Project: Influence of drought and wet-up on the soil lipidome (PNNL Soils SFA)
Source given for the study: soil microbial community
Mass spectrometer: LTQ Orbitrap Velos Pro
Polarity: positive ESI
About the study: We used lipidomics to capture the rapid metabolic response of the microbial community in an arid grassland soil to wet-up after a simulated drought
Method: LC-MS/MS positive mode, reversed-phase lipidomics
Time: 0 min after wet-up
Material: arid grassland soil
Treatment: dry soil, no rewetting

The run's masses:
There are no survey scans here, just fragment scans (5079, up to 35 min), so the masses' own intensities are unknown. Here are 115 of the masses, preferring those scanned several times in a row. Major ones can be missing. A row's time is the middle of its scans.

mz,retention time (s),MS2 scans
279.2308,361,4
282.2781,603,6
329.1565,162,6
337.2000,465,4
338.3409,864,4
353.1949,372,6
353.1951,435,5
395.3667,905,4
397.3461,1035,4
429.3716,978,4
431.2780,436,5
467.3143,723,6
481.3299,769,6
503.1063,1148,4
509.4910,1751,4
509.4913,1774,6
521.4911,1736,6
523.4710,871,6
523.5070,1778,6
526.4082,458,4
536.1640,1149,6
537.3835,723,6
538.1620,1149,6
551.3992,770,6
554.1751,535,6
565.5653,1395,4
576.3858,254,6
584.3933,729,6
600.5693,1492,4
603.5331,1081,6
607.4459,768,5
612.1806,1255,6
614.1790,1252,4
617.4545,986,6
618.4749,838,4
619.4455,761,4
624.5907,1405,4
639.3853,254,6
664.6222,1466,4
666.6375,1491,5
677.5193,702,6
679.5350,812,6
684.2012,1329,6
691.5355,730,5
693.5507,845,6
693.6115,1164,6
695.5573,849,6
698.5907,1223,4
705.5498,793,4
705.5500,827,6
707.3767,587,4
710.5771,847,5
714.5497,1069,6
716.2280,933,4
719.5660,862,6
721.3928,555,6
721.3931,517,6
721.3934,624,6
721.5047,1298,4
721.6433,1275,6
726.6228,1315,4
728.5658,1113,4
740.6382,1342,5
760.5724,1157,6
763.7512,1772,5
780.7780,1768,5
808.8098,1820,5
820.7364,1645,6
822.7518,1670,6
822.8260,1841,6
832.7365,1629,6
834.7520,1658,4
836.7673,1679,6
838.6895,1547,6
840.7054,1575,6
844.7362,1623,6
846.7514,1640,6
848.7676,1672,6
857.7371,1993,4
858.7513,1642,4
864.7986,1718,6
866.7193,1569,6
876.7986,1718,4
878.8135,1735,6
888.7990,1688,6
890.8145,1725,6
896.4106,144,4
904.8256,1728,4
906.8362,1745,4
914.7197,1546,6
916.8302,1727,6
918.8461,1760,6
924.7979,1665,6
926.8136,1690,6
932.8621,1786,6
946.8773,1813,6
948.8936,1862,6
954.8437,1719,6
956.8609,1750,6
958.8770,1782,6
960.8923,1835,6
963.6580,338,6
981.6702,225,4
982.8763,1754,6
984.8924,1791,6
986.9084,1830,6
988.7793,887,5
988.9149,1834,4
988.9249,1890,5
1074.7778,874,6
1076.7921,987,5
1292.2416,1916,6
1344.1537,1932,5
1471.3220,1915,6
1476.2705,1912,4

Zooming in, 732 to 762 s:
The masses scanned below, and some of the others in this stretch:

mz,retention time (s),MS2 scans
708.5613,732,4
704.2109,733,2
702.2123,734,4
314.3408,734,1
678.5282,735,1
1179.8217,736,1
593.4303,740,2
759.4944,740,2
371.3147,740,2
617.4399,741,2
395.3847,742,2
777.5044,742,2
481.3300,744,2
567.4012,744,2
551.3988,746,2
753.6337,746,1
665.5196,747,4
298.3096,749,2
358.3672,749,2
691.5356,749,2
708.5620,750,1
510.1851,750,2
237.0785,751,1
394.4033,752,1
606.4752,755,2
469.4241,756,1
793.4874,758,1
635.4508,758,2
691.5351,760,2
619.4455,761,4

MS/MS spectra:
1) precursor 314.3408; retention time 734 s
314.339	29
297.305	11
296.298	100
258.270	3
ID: Best ion formula, uncertain: C20H44NO+. A better scan would help confirm this. Much of the strong signal is not assigned to this ion.

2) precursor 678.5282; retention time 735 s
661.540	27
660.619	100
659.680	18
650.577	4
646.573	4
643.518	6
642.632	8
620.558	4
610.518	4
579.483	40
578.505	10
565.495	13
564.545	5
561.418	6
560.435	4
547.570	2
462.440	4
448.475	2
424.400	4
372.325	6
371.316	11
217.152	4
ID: Reads as inorganic or metal-containing ion. (p = 0.65)

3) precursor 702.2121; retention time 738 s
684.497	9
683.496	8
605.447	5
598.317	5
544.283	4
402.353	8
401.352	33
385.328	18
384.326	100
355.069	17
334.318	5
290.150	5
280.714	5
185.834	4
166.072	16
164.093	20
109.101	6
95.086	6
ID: Small ions: 166.072 C6H8N5O+, 109.101 C8H13+, 95.086 C7H11+.

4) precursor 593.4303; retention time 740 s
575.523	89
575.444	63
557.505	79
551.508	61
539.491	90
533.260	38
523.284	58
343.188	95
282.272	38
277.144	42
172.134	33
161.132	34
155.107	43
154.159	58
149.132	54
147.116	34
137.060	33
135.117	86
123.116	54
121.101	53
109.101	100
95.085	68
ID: Small ions: 161.132 C12H17+, 155.107 C9H15O2+, 154.159 C10H20N+, 149.132 C11H17+, 147.116 C11H15+, 137.060 C8H9O2+, 135.117 C10H15+, 123.116 C9H15+, 121.101 C9H13+, 109.101 C8H13+, 95.085 C7H11+.

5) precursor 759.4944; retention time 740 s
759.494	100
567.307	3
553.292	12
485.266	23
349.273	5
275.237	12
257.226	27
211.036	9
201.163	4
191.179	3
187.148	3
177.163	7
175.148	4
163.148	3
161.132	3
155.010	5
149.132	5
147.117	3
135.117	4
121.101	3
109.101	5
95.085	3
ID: Small ions: 163.148 C12H19+, 161.132 C12H17+, 149.132 C11H17+, 147.117 C11H15+, 135.117 C10H15+, 121.101 C9H13+, 109.101 C8H13+, 95.085 C7H11+. Ranked ion formulas (unconfirmed): C44H72O8P+, score 0.37.

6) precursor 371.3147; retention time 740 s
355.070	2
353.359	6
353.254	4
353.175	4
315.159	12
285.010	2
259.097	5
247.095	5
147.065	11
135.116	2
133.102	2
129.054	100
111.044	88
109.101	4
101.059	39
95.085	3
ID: Likely Di(2-ethylhexyl) adipate, CCCCC(CC)COC(=O)CCCCC(=O)OCC(CC)CCCC (C22H42O4, [M+H]+). (p = 0.74). Class: Fatty Acyls.
Annotated peaks: 101.059 C5H9O2+; 111.044 C6H7O2+; 129.054 C6H9O3+; 147.065 C6H11O4+
Candidates for C22H42O4 [M+H]+, with the chance of each: 74% Di(2-ethylhexyl) adipate, CCCCC(CC)COC(=O)CCCCC(=O)OCC(CC)CCCC; 7% Dioctyl adipate, CCCCCCCCOC(=O)CCCCC(=O)OCCCCCCCC; 19% not listed

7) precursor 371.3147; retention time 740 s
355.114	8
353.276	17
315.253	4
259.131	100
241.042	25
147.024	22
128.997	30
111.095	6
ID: Ion formula C22H43O4+; adduct and structure open. A better scan would help confirm this. Much of the strong signal is not assigned to this ion.

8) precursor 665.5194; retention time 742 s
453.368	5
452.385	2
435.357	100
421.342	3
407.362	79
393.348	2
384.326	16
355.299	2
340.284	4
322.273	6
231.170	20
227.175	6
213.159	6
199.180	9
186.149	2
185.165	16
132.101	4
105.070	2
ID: Ion C37H69N4O6+, likely [M+H]+ of C37H68N4O6; structure open. (p = 0.86).
Annotated peaks: 185.165 C10H21N2O+; 199.180 C11H23N2O+; 213.159 C11H21N2O2+; 227.175 C12H23N2O2+; 231.170 C11H23N2O3+; 322.273 C20H36NO2+; 340.284 C20H38NO3+; 384.326 C26H42NO+; 407.362 C25H47N2O2+; 435.357 C26H47N2O3+; 453.368 C26H49N2O4+

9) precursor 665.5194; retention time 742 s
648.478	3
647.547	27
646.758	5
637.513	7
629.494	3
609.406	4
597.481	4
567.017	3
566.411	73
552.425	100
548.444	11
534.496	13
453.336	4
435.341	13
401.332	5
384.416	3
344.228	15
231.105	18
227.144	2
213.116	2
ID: Ion C37H69N4O6+, likely [M+H]+ of C37H68N4O6; structure open. A better scan would help confirm this. (p = 0.80).
Annotated peaks: 435.341 C22H47N2O6+; 534.496 C33H64N3O2+; 552.425 C32H58NO6+; 597.481 C34H65N2O6+

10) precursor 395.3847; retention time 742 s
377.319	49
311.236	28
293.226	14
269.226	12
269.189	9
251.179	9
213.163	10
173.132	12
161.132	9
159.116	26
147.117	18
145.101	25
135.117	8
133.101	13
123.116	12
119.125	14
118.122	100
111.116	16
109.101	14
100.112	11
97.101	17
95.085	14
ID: Small ions: 173.132 C13H17+, 161.132 C12H17+, 159.116 C12H15+, 147.117 C11H15+, 145.101 C11H13+, 135.117 C10H15+, 133.101 C10H13+, 123.116 C9H15+, 118.122 C6H16NO+, 111.116 C8H15+, 109.101 C8H13+, 100.112 C6H14N+, 97.101 C7H13+, 95.085 C7H11+.

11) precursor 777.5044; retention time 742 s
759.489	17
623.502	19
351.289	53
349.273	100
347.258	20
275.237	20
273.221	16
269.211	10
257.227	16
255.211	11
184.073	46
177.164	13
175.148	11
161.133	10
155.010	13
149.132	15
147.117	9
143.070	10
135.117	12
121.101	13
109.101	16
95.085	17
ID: Small ions: 161.133 C12H17+, 149.132 C11H17+, 147.117 C11H15+, 143.070 C7H11O3+, 135.117 C10H15+, 121.101 C9H13+, 109.101 C8H13+, 95.085 C7H11+.

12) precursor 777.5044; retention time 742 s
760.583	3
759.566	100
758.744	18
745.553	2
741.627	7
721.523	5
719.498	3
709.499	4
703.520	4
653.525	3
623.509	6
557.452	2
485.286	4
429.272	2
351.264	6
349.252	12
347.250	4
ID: Best ion formula, uncertain: C44H74O9P+. Much of the strong signal is not assigned to this ion.

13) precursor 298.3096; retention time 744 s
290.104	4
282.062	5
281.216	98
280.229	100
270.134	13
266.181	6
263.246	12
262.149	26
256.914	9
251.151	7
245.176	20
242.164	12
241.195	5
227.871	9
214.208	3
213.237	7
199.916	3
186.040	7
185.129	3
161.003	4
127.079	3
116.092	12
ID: Best ion formula, uncertain: C19H40NO+. Much of the strong signal is not assigned to this ion.

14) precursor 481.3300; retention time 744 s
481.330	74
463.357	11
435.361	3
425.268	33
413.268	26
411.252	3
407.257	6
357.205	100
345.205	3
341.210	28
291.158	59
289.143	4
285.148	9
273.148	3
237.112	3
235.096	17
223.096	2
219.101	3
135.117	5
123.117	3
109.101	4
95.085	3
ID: Best ion formula, uncertain: C31H45O4+. (p = 0.88).
Annotated peaks: 135.117 C10H15+; 235.096 C13H15O4+; 285.148 C18H21O3+; 291.158 C17H23O4+; 341.210 C22H29O3+; 357.205 C22H29O4+; 407.257 C27H35O3+; 413.268 C26H37O4+; 425.268 C27H37O4+; 481.330 precursor

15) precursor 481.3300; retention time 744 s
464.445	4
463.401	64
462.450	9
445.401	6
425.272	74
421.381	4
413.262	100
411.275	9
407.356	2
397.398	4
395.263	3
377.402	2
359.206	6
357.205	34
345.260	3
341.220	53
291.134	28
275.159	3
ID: Best ion formula, uncertain: C31H45O4+. A better scan would help confirm this. Much of the strong signal is not assigned to this ion.

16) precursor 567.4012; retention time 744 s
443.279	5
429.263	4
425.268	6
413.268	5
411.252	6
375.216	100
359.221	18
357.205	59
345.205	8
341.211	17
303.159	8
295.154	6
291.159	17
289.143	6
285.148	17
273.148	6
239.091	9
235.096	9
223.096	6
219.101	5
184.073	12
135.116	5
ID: Ion C36H55O5+, likely [M+H]+ of C36H54O5; structure open. (p = 0.90). Class: Prenol lipids.
Annotated peaks: 135.116 C10H15+; 219.101 C13H15O3+; 223.096 C12H15O4+; 235.096 C13H15O4+; 239.091 C12H15O5+; 273.148 C17H21O3+; 285.148 C18H21O3+; 289.143 C17H21O4+; 291.159 C17H23O4+; 295.154 C16H23O5+; 303.159 C18H23O4+; 341.211 C22H29O3+; 345.205 C21H29O4+; 357.205 C22H29O4+; 359.221 C22H31O4+; 375.216 C22H31O5+; 411.252 C26H35O4+; 413.268 C26H37O4+; 425.268 C27H37O4+; 443.279 C27H39O5+
Candidates for C36H54O5 [M+H]+, with the chance of each: 6% CCC(C)C(=O)C12C(=O)C3(CC=C(C)CCC=C(C)C)CC(CC(C(C)(C)O)C(CC=C(C)C)(C3=O)C1=O)C2(C)C; 4% CCC(C)C(=O)C1C(=O)C2(CC=C(C)C)OC(=O)C(CC=C(C)CCC=C(C)C)(CC(CC=C(C)C)C1(C)C)C2=O; 90% not listed

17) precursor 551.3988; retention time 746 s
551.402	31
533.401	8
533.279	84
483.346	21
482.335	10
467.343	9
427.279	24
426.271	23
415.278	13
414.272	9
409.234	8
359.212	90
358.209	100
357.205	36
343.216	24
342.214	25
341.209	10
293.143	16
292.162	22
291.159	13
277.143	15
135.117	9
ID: Best ion formula, uncertain: C36H53O4+. The selected precursor is its M+2 isotope peak.

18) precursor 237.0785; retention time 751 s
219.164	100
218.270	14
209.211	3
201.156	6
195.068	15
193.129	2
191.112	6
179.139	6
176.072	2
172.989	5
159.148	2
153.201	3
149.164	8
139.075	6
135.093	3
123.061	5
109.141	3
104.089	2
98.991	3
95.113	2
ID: Losses from the precursor: C2H2O to 195.068.

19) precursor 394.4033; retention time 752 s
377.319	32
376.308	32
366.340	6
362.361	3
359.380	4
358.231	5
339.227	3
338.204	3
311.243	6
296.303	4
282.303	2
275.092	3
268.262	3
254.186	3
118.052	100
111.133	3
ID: Best ion formula, uncertain: C26H52NO+. A better scan would help confirm this. Much of the strong signal is not assigned to this ion.

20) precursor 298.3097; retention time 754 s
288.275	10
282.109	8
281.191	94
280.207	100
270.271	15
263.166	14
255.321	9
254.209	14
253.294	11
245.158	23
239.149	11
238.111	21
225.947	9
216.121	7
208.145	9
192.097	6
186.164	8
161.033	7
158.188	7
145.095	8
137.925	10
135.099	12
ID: Best ion formula, uncertain: C19H40NO+. Much of the strong signal is not assigned to this ion.

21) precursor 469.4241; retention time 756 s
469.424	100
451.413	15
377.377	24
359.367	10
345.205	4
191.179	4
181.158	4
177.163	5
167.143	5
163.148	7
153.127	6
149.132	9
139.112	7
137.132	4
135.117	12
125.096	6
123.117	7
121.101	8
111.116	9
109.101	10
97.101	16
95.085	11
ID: A weak lead: MG 26:1, C29H56O4, [M+H]+. (p = 0.61).
Annotated peaks: 95.085 C7H11+; 97.101 C7H13+; 109.101 C8H13+; 111.116 C8H15+; 121.101 C9H13+; 123.117 C9H15+; 125.096 C8H13O+; 135.117 C10H15+; 137.132 C10H17+; 139.112 C9H15O+; 149.132 C11H17+; 153.127 C10H17O+; 163.148 C12H19+; 167.143 C11H19O+; 177.163 C13H21+; 181.158 C12H21O+; 191.179 C14H23+; 359.367 C26H47+; 377.377 C26H49O+; 451.413 C29H55O3+; 469.424 precursor

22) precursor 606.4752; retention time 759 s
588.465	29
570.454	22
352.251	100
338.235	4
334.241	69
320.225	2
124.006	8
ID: Best ion formula, uncertain: C33H68NO6S+. (p = 0.67).
Annotated peaks: 124.006 C2H6NO3S+; 334.241 C17H36NO3S+; 352.251 C17H38NO4S+; 570.454 C33H64NO4S+; 588.465 C33H66NO5S+

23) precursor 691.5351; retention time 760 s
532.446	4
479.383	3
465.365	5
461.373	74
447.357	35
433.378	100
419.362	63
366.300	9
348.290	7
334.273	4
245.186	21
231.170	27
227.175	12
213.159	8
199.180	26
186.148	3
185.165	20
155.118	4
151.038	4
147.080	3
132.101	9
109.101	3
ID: Reads as inorganic or metal-containing ion. A better scan would help confirm this. (p = 0.76)

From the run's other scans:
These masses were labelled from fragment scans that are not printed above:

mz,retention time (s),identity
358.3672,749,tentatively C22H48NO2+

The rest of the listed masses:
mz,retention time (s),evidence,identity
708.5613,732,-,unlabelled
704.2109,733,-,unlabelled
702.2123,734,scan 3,unlabelled
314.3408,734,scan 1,tentatively C20H44NO+ (the spectrum may be mixed)
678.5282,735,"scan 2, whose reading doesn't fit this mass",unlabelled
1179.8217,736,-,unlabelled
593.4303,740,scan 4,unlabelled
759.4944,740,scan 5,unlabelled
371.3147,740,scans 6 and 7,"likely Di(2-ethylhexyl) adipate, C22H42O4 [M+H]+, usually a lab contaminant"
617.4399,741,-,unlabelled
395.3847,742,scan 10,unlabelled
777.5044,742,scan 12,tentatively C44H74O9P+ (the spectrum may be mixed)
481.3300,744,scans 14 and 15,tentatively C31H45O4+
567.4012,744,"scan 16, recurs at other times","probably C36H54O5 [M+H]+ (perhaps background, or a peak's tail)"
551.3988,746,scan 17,perhaps an isotope peak of C36H53O4+
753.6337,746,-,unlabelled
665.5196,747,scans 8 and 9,probably C37H68N4O6 [M+H]+
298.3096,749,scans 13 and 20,tentatively C19H40NO+ (the spectrum may be mixed)
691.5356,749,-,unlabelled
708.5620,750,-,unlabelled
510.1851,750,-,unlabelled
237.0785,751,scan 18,unlabelled
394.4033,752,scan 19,tentatively C26H52NO+ (the spectrum may be mixed)
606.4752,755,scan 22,tentatively C33H68NO6S+
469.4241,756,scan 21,"tentatively MG 26:1, C29H56O4 [M+H]+"
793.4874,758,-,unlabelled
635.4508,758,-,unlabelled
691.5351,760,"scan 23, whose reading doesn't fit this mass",unlabelled
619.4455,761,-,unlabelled